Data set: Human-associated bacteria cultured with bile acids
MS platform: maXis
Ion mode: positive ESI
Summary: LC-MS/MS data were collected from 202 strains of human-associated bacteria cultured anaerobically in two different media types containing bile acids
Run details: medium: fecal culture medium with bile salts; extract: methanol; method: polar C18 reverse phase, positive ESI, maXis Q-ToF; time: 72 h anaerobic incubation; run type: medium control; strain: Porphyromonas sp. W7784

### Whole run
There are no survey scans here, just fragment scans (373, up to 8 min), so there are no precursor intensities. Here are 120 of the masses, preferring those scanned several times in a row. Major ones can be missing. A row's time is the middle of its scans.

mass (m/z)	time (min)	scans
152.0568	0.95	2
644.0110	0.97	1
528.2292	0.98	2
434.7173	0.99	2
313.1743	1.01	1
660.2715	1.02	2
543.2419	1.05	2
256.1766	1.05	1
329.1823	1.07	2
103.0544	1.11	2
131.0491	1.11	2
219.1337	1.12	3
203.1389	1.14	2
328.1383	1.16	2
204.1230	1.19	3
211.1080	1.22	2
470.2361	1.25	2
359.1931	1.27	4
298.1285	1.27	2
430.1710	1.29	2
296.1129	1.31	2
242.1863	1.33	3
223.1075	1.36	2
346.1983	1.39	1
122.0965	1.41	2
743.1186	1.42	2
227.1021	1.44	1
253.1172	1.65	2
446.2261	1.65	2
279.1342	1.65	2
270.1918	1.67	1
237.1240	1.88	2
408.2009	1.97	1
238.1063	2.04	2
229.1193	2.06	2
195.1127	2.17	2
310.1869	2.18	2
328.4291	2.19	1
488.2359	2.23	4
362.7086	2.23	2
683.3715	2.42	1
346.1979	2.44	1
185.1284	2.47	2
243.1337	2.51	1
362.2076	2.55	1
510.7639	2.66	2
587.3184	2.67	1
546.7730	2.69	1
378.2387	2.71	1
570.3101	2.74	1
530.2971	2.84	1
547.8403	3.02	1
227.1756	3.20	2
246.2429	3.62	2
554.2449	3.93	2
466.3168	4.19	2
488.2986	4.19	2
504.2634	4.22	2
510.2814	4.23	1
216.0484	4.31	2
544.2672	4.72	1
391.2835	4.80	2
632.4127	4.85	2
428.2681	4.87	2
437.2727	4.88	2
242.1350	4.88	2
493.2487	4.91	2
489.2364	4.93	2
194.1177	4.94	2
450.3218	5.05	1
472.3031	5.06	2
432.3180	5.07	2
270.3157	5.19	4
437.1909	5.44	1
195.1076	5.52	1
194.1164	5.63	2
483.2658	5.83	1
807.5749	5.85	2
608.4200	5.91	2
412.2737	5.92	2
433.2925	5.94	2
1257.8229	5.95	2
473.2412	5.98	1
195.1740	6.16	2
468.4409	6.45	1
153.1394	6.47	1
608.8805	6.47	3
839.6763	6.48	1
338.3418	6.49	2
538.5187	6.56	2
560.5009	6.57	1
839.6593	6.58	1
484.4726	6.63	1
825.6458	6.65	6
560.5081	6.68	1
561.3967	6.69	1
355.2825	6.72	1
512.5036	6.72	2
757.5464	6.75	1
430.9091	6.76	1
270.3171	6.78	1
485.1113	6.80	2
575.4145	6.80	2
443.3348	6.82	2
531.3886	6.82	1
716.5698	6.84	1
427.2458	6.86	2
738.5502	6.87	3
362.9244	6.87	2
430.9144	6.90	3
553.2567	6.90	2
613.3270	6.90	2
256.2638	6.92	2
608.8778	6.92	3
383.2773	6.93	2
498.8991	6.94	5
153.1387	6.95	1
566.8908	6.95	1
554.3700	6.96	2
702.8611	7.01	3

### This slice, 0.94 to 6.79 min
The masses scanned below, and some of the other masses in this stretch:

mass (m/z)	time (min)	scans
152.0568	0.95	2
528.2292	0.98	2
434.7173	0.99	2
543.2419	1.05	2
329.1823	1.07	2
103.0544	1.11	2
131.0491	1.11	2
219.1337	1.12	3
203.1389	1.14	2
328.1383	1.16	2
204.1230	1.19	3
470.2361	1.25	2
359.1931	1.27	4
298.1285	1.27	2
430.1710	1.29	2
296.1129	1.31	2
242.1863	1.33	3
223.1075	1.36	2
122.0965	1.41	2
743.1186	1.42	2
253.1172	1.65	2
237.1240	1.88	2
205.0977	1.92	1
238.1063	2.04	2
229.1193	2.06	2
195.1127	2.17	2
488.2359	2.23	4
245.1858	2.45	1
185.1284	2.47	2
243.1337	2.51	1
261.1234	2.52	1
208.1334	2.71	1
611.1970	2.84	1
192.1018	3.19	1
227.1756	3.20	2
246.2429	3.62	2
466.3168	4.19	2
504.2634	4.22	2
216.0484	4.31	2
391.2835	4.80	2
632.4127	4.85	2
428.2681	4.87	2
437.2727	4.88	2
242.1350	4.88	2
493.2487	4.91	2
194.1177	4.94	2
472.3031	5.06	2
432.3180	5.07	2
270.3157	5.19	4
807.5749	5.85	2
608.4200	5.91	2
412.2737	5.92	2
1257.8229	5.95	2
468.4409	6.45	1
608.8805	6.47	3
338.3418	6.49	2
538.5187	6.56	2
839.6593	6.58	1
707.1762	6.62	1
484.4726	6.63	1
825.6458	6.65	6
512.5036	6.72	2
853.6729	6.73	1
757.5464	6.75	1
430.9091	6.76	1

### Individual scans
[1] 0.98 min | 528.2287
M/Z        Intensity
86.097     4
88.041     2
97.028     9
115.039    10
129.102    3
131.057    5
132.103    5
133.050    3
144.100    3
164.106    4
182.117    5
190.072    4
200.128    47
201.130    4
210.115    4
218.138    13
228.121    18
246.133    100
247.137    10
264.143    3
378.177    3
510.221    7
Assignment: The ion is C21H38NO14+. (p = 0.97).
Annotated peaks: 97.028 = C5H5O2+; 115.039 = C5H7O3+; 182.117 = C10H16NO2+; 200.128 = C10H18NO3+; 218.138 = C10H20NO4+; 246.133 = C11H20NO5+

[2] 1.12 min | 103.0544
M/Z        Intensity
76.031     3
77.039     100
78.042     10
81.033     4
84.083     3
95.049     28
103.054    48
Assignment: The ion is C8H7+. (p = 0.99).
Annotated peaks: 77.039 = C6H5+ (C2H2 lost); 103.054 = precursor

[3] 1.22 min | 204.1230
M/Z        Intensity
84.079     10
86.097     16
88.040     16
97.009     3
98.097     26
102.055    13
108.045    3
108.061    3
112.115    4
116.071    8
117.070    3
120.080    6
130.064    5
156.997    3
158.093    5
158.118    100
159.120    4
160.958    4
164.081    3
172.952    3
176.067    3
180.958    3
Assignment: The ion is C9H18NO4+. (p = 1.00). Class: Carboxylic acids and derivatives.
Annotated peaks: 86.097 = C5H12N+; 88.040 = C3H6NO2+; 98.097 = C6H12N+; 102.055 = C4H8NO2+; 116.071 = C5H10NO2+ (C4H8O2 lost); 120.080 = C8H10N+; 158.118 = C8H16NO2+ (CH2O2 lost)

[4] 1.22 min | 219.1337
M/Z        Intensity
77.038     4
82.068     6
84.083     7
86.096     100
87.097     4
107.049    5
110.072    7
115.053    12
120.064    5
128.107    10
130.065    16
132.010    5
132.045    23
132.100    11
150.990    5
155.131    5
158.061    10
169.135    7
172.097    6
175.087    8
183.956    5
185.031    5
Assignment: Likely formula C9H18N2O4 ([M+H]+, ion C9H19N2O4+). (p = 0.93). Class: Carboxylic acids and derivatives.
Annotated peaks: 77.038 = C6H5+; 86.096 = C5H12N+; 107.049 = C7H7O+; 128.107 = C7H14NO+ (C2H5NO3 lost); 130.065 = C9H8N+; 172.097 = C8H14NO3+ (CH5NO lost)

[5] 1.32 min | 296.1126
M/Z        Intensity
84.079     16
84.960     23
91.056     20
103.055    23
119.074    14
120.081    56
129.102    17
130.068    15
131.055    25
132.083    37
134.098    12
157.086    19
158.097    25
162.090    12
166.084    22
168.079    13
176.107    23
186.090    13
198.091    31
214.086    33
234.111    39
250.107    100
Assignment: Likely formula C14H17NO6 ([M+H]+, ion C14H18NO6+). (p = 0.83).
Annotated peaks: 103.055 = C8H7+; 119.074 = C8H9N+•; 120.081 = C8H10N+; 157.086 = C8H13O3+; 158.097 = C11H12N+; 168.079 = C9H12O3+•; 176.107 = C11H14NO+; 198.091 = C13H12NO+; 214.086 = C13H12NO2+; 250.107 = C13H16NO4+ (CH2O2 lost)
Chance of each structure for C14H17NO6 [M+H]+: 2-[[(1R)-1-carboxy-2-phenylethyl]amino]pentanedioic acid, O=C(O)CCC(NC(Cc1ccccc1)C(=O)O)C(=O)O 0.19; other 0.81

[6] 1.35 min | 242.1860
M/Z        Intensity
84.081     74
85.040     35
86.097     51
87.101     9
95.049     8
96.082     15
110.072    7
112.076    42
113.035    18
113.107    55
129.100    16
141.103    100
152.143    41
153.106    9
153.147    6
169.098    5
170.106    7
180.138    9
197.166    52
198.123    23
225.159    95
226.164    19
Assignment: Likely formula C12H23N3O2 ([M+H]+, ion C12H24N3O2+). (p = 0.84). Class: Carboxylic acids and derivatives.
Annotated peaks: 84.081 = C5H10N+; 85.040 = C3H5N2O+; 86.097 = C5H12N+; 95.049 = C6H7O+; 110.072 = C5H8N3+; 112.076 = C6H10NO+; 113.035 = C4H5N2O2+; 113.107 = C6H13N2+; 141.103 = C7H13N2O+; 152.143 = C10H18N+ (C2H6N2O2 lost); 169.098 = C8H13N2O2+ (C4H11N lost); 180.138 = C11H18NO+ (CH6N2O lost); 197.166 = C11H21N2O+ (CH3NO lost); 198.123 = C9H16N3O2+ (C3H8 lost); 225.159 = C12H21N2O2+ (NH3 lost)
Chance of each structure for C12H23N3O2 [M+H]+: 3-(4-aminobutyl)-6-(2-methylpropyl)piperazine-2,5-dione, CC(C)CC1NC(=O)C(CCCCN)NC1=O 0.27; 3-(4-aminobutyl)-6-[(2S)-butan-2-yl]piperazine-2,5-dione, CCC(C)C1NC(=O)C(CCCCN)NC1=O (in silico) 0.08; other 0.65

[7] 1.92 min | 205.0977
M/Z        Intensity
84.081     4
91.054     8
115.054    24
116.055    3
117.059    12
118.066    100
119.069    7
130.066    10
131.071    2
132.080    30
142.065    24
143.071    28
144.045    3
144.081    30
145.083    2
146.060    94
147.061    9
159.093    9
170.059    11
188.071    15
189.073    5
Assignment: Putatively Tryptophan (C11H12N2O2, [M+H]+): NC(Cc1c[nH]c2ccccc12)C(=O)O. (Organoheterocyclic compounds / Indoles and derivatives).
Annotated peaks: 91.054 = C7H7+; 115.054 = C9H7+ (C2H6N2O2 lost); 118.066 = C8H8N+ (*c1c[nH]c2ccccc12); 132.080 = C9H10N+ (*Cc1c[nH]c2ccccc12); 142.065 = C10H8N+ (CH5NO2 lost); 144.081 = C10H10N+ (CH3NO2 lost); 146.060 = C9H8NO+ (C2H5NO lost); 188.071 = C11H10NO2+ (NH3 lost)

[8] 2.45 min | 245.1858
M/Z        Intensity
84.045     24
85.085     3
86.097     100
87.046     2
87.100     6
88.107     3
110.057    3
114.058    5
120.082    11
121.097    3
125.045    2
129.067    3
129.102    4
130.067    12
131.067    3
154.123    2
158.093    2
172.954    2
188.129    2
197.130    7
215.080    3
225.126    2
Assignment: Likely formula C12H24N2O3 ([M+H]+, ion C12H25N2O3+). (p = 0.92). Class: Carboxylic acids and derivatives.
Annotated peaks: 84.045 = C4H6NO+; 86.097 = C5H12N+
Chance of each structure for C12H24N2O3 [M+H]+: Leucylleucine, CC(C)CC(N)C(=O)NC(CC(C)C)C(=O)O 0.10; other 0.90

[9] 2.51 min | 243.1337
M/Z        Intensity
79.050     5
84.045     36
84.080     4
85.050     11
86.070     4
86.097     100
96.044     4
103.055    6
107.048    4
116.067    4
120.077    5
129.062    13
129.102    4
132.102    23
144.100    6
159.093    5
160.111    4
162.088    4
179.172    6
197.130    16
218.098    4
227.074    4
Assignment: The ion is C11H19N2O4+. (p = 1.00). Class: Carboxylic acids and derivatives.
Annotated peaks: 84.045 = C4H6NO+; 84.080 = C5H10N+; 86.097 = C5H12N+; 103.055 = C8H7+; 132.102 = C6H14NO2+; 159.093 = C10H11N2+; 197.130 = C10H17N2O2+ (CH2O2 lost)

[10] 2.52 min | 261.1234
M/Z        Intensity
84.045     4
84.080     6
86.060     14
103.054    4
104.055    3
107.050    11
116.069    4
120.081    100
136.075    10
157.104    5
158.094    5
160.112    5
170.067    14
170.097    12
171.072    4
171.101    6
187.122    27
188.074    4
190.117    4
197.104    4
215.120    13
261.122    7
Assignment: The ion is C14H17N2O3+. (p = 1.00). Class: Carboxylic acids and derivatives.
Annotated peaks: 84.080 = C5H10N+; 86.060 = C4H8NO+; 103.054 = C8H7+; 120.081 = C8H10N+; 136.075 = C8H10NO+; 160.112 = C11H14N+; 170.097 = C12H12N+ (C2H5NO3 lost); 187.122 = C12H15N2+ (C2H2O3 lost); 261.122 = precursor

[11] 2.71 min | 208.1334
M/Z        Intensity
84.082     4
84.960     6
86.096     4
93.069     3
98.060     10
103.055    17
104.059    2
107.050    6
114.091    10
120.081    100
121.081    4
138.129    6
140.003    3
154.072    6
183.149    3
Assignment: The ion is C12H18NO2+. (p = 1.00). Class: Carboxylic acids and derivatives.
Annotated peaks: 86.096 = C5H12N+; 98.060 = C5H8NO+; 103.055 = C8H7+; 107.050 = C7H7O+; 114.091 = C6H12NO+ (C6H6O lost); 120.081 = C8H10N+ (C4H8O2 lost)

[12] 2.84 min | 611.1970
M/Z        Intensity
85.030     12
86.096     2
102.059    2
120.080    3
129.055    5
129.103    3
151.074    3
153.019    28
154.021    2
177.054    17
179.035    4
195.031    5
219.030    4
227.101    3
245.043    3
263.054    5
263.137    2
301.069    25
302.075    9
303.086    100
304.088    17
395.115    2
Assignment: C28H34O15, [M+H]+: Hesperidin or an isomer (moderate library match). COc1ccc(C2CC(=O)c3c(O)cc(OC4OC(COC5OC(C)C(O)C(O)C5O)C(O)C(O)C4O)cc3O2)cc1O Could also be Neohesperidin (COc1ccc(C2CC(=O)c3c(O)cc(OC4OC(CO)C(O)C(O)C4OC4OC(C)C(O)C(O)C4O)cc3O2)cc1O). Belongs to Phenylpropanoids and polyketides / Flavonoids.
Annotated peaks: 129.055 = C6H9O3+; 151.074 = C9H11O2+; 153.019 = C7H5O4+; 177.054 = C10H9O3+; 179.035 = C9H7O4+; 245.043 = C13H9O5+; 263.054 = C13H11O6+; 301.069 = C16H13O6+; 303.086 = C16H15O6+

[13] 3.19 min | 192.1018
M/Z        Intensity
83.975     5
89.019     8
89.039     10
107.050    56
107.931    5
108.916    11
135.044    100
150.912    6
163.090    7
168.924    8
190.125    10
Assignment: The ion is C11H14NO2+. (p = 0.99).
Annotated peaks: 89.039 = C7H5+; 107.050 = C7H7O+ (C4H7NO lost); 135.044 = C8H7O2+ (C3H7N lost)

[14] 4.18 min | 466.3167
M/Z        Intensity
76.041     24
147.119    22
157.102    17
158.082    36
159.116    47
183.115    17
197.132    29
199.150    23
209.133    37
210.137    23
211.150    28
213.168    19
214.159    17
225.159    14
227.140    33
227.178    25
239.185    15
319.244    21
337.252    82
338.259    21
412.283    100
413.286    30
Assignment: The ion is C26H44NO6+. (p = 1.00). Class: Steroids and steroid derivatives.
Annotated peaks: 157.102 = C12H13+; 158.082 = C7H12NO3+; 159.116 = C12H15+; 197.132 = C15H17+; 209.133 = C16H17+; 214.159 = C15H20N+; 319.244 = C24H31+; 337.252 = C24H33O+; 338.259 = C24H34O+•; 412.283 = C26H38NO3+ (3 H2O lost)

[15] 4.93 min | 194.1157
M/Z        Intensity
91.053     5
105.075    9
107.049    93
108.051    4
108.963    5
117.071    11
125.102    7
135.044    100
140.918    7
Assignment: The ion is C11H16NO2+. (p = 0.92).
Annotated peaks: 107.049 = C7H7O+ (C4H9NO lost); 135.044 = C8H7O2+ (C3H9N lost)

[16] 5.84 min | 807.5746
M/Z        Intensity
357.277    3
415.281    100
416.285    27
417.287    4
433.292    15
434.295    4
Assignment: The ion is C48H80NaO8+. (p = 0.97). Class: Steroids and steroid derivatives.
Annotated peaks: 415.281 = C24H40NaO4+; 433.292 = C24H42NaO5+

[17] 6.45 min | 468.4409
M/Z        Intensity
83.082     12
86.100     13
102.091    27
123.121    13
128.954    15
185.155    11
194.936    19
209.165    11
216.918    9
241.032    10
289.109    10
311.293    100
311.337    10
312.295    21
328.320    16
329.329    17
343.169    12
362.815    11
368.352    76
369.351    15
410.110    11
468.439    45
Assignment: The ion is C29H58NO3+. (p = 0.98).
Annotated peaks: 102.091 = C5H12NO+; 311.293 = C20H39O2+; 328.320 = C20H42NO2+; 368.352 = C23H46NO2+; 369.351 = C27H45+; 468.439 = precursor
Chance of each structure for C29H57NO3 [M+H]+: CCCCCCCCCCCCCCCCCC(=O)OCCN1C(C)(C)CC(O)CC1(C)C 0.14; other 0.86

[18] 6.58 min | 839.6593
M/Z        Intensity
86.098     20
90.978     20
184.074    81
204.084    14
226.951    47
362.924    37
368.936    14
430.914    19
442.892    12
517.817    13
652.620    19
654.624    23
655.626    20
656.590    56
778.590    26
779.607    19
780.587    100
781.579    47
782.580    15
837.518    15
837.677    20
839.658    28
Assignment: Probably PC O-40:5, C48H88NO7P, as [M+NH4]+. A better scan would help confirm this. (p = 0.70).
Annotated peaks: 184.074 = C5H15NO4P+; 652.620 = C41H82NO4+; 778.590 = C46H83O7P+•; 779.607 = C45H84N2O6P+ (C3H8O lost); 780.587 = C45H83NO7P+ (C3H9N lost); 839.658 = precursor

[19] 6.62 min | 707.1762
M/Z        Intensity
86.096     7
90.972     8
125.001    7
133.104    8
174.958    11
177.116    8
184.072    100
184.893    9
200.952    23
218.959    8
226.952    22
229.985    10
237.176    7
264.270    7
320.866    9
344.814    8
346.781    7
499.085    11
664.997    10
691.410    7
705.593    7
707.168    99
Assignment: Fragments with one fitting formula: 86.096 C5H12N+. Formula: undetermined. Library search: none.

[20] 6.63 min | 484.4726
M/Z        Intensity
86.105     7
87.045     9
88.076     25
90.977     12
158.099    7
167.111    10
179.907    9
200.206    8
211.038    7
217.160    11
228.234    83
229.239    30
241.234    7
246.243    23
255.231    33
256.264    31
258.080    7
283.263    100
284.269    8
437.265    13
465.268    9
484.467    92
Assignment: Fragments with one fitting formula: 88.076 C4H10NO+. Formula: undetermined. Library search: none.

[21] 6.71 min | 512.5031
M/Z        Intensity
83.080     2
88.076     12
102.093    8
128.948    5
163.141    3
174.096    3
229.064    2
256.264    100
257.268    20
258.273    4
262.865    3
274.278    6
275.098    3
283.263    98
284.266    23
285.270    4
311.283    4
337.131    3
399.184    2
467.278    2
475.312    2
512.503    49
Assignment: The ion is C32H66NO3+. A better scan would help confirm this. (p = 0.94).
Annotated peaks: 88.076 = C4H10NO+; 256.264 = C16H34NO+; 283.263 = C18H35O2+; 512.503 = precursor

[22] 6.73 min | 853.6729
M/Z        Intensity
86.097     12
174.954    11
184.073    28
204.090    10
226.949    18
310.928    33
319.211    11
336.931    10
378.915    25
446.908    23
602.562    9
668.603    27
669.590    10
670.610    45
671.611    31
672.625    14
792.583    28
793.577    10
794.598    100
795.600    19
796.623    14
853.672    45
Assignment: The ion is C47H95N2NaO7P+. A better scan would help confirm this.

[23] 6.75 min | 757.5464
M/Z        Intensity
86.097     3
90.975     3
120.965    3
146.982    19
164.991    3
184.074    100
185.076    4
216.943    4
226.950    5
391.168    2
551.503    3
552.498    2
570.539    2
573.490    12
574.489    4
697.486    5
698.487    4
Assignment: Tentative composition C41H78N2O8P+. (p = 0.74). Class: Glycerophospholipids.
Annotated peaks: 184.074 = C5H15NO4P+

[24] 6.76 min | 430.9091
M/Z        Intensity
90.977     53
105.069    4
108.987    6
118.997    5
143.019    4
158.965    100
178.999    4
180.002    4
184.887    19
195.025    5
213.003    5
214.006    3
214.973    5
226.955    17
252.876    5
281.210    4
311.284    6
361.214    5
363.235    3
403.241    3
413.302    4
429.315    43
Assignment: Likely inorganic or metal-containing ion. A better scan would help confirm this. (p = 0.78)

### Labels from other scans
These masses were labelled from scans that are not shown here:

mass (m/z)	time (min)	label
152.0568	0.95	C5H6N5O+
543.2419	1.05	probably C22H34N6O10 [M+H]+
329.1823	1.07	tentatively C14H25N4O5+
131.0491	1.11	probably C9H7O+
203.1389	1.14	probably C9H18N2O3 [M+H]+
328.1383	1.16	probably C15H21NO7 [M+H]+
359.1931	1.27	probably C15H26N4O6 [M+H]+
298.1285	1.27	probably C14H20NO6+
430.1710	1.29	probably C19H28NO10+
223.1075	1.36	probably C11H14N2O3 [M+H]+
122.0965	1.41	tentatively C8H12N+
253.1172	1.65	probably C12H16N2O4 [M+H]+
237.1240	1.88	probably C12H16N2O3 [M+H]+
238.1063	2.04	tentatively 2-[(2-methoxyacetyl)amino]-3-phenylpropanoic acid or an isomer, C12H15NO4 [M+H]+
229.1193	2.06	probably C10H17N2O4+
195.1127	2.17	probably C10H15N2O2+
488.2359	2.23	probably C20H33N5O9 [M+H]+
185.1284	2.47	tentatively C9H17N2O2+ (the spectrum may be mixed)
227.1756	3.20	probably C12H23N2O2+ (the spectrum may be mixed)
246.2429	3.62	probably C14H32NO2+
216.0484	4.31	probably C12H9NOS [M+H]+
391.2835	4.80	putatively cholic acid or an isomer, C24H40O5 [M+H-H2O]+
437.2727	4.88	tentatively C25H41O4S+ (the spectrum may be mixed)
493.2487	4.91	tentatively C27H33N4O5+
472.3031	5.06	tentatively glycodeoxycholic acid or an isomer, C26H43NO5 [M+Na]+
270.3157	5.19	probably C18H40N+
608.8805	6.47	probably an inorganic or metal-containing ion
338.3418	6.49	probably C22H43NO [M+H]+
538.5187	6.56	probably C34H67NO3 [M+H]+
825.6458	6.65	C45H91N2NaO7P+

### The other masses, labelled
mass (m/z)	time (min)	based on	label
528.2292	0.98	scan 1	C21H38NO14+
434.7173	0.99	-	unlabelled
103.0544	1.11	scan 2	C8H7+
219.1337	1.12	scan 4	probably C9H18N2O4 [M+H]+
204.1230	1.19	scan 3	C9H18NO4+
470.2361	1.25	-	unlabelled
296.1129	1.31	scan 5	probably C14H17NO6 [M+H]+
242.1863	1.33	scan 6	probably C12H23N3O2 [M+H]+
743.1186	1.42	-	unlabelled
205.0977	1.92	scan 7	putatively Tryptophan, C11H12N2O2 [M+H]+
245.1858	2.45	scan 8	probably C12H24N2O3 [M+H]+
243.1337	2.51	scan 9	C11H19N2O4+
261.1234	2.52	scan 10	C14H17N2O3+
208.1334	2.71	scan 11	C12H18NO2+
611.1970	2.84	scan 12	tentatively Hesperidin or an isomer, C28H34O15 [M+H]+
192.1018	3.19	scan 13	C11H14NO2+
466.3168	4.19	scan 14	C26H44NO6+
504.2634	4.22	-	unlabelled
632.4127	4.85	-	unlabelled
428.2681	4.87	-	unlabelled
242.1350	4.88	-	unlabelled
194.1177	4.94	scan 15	C11H16NO2+
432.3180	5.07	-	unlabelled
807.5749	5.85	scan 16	C48H80NaO8+
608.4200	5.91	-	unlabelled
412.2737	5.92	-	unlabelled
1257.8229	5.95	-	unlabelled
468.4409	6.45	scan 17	C29H58NO3+
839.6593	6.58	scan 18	likely PC O-40:5, C48H88NO7P [M+NH4]+
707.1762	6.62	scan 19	unlabelled
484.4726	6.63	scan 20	unlabelled
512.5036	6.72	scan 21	probably C32H66NO3+
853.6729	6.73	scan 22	probably C47H95N2NaO7P+
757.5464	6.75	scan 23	tentatively C41H78N2O8P+
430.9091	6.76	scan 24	probably an inorganic or metal-containing ion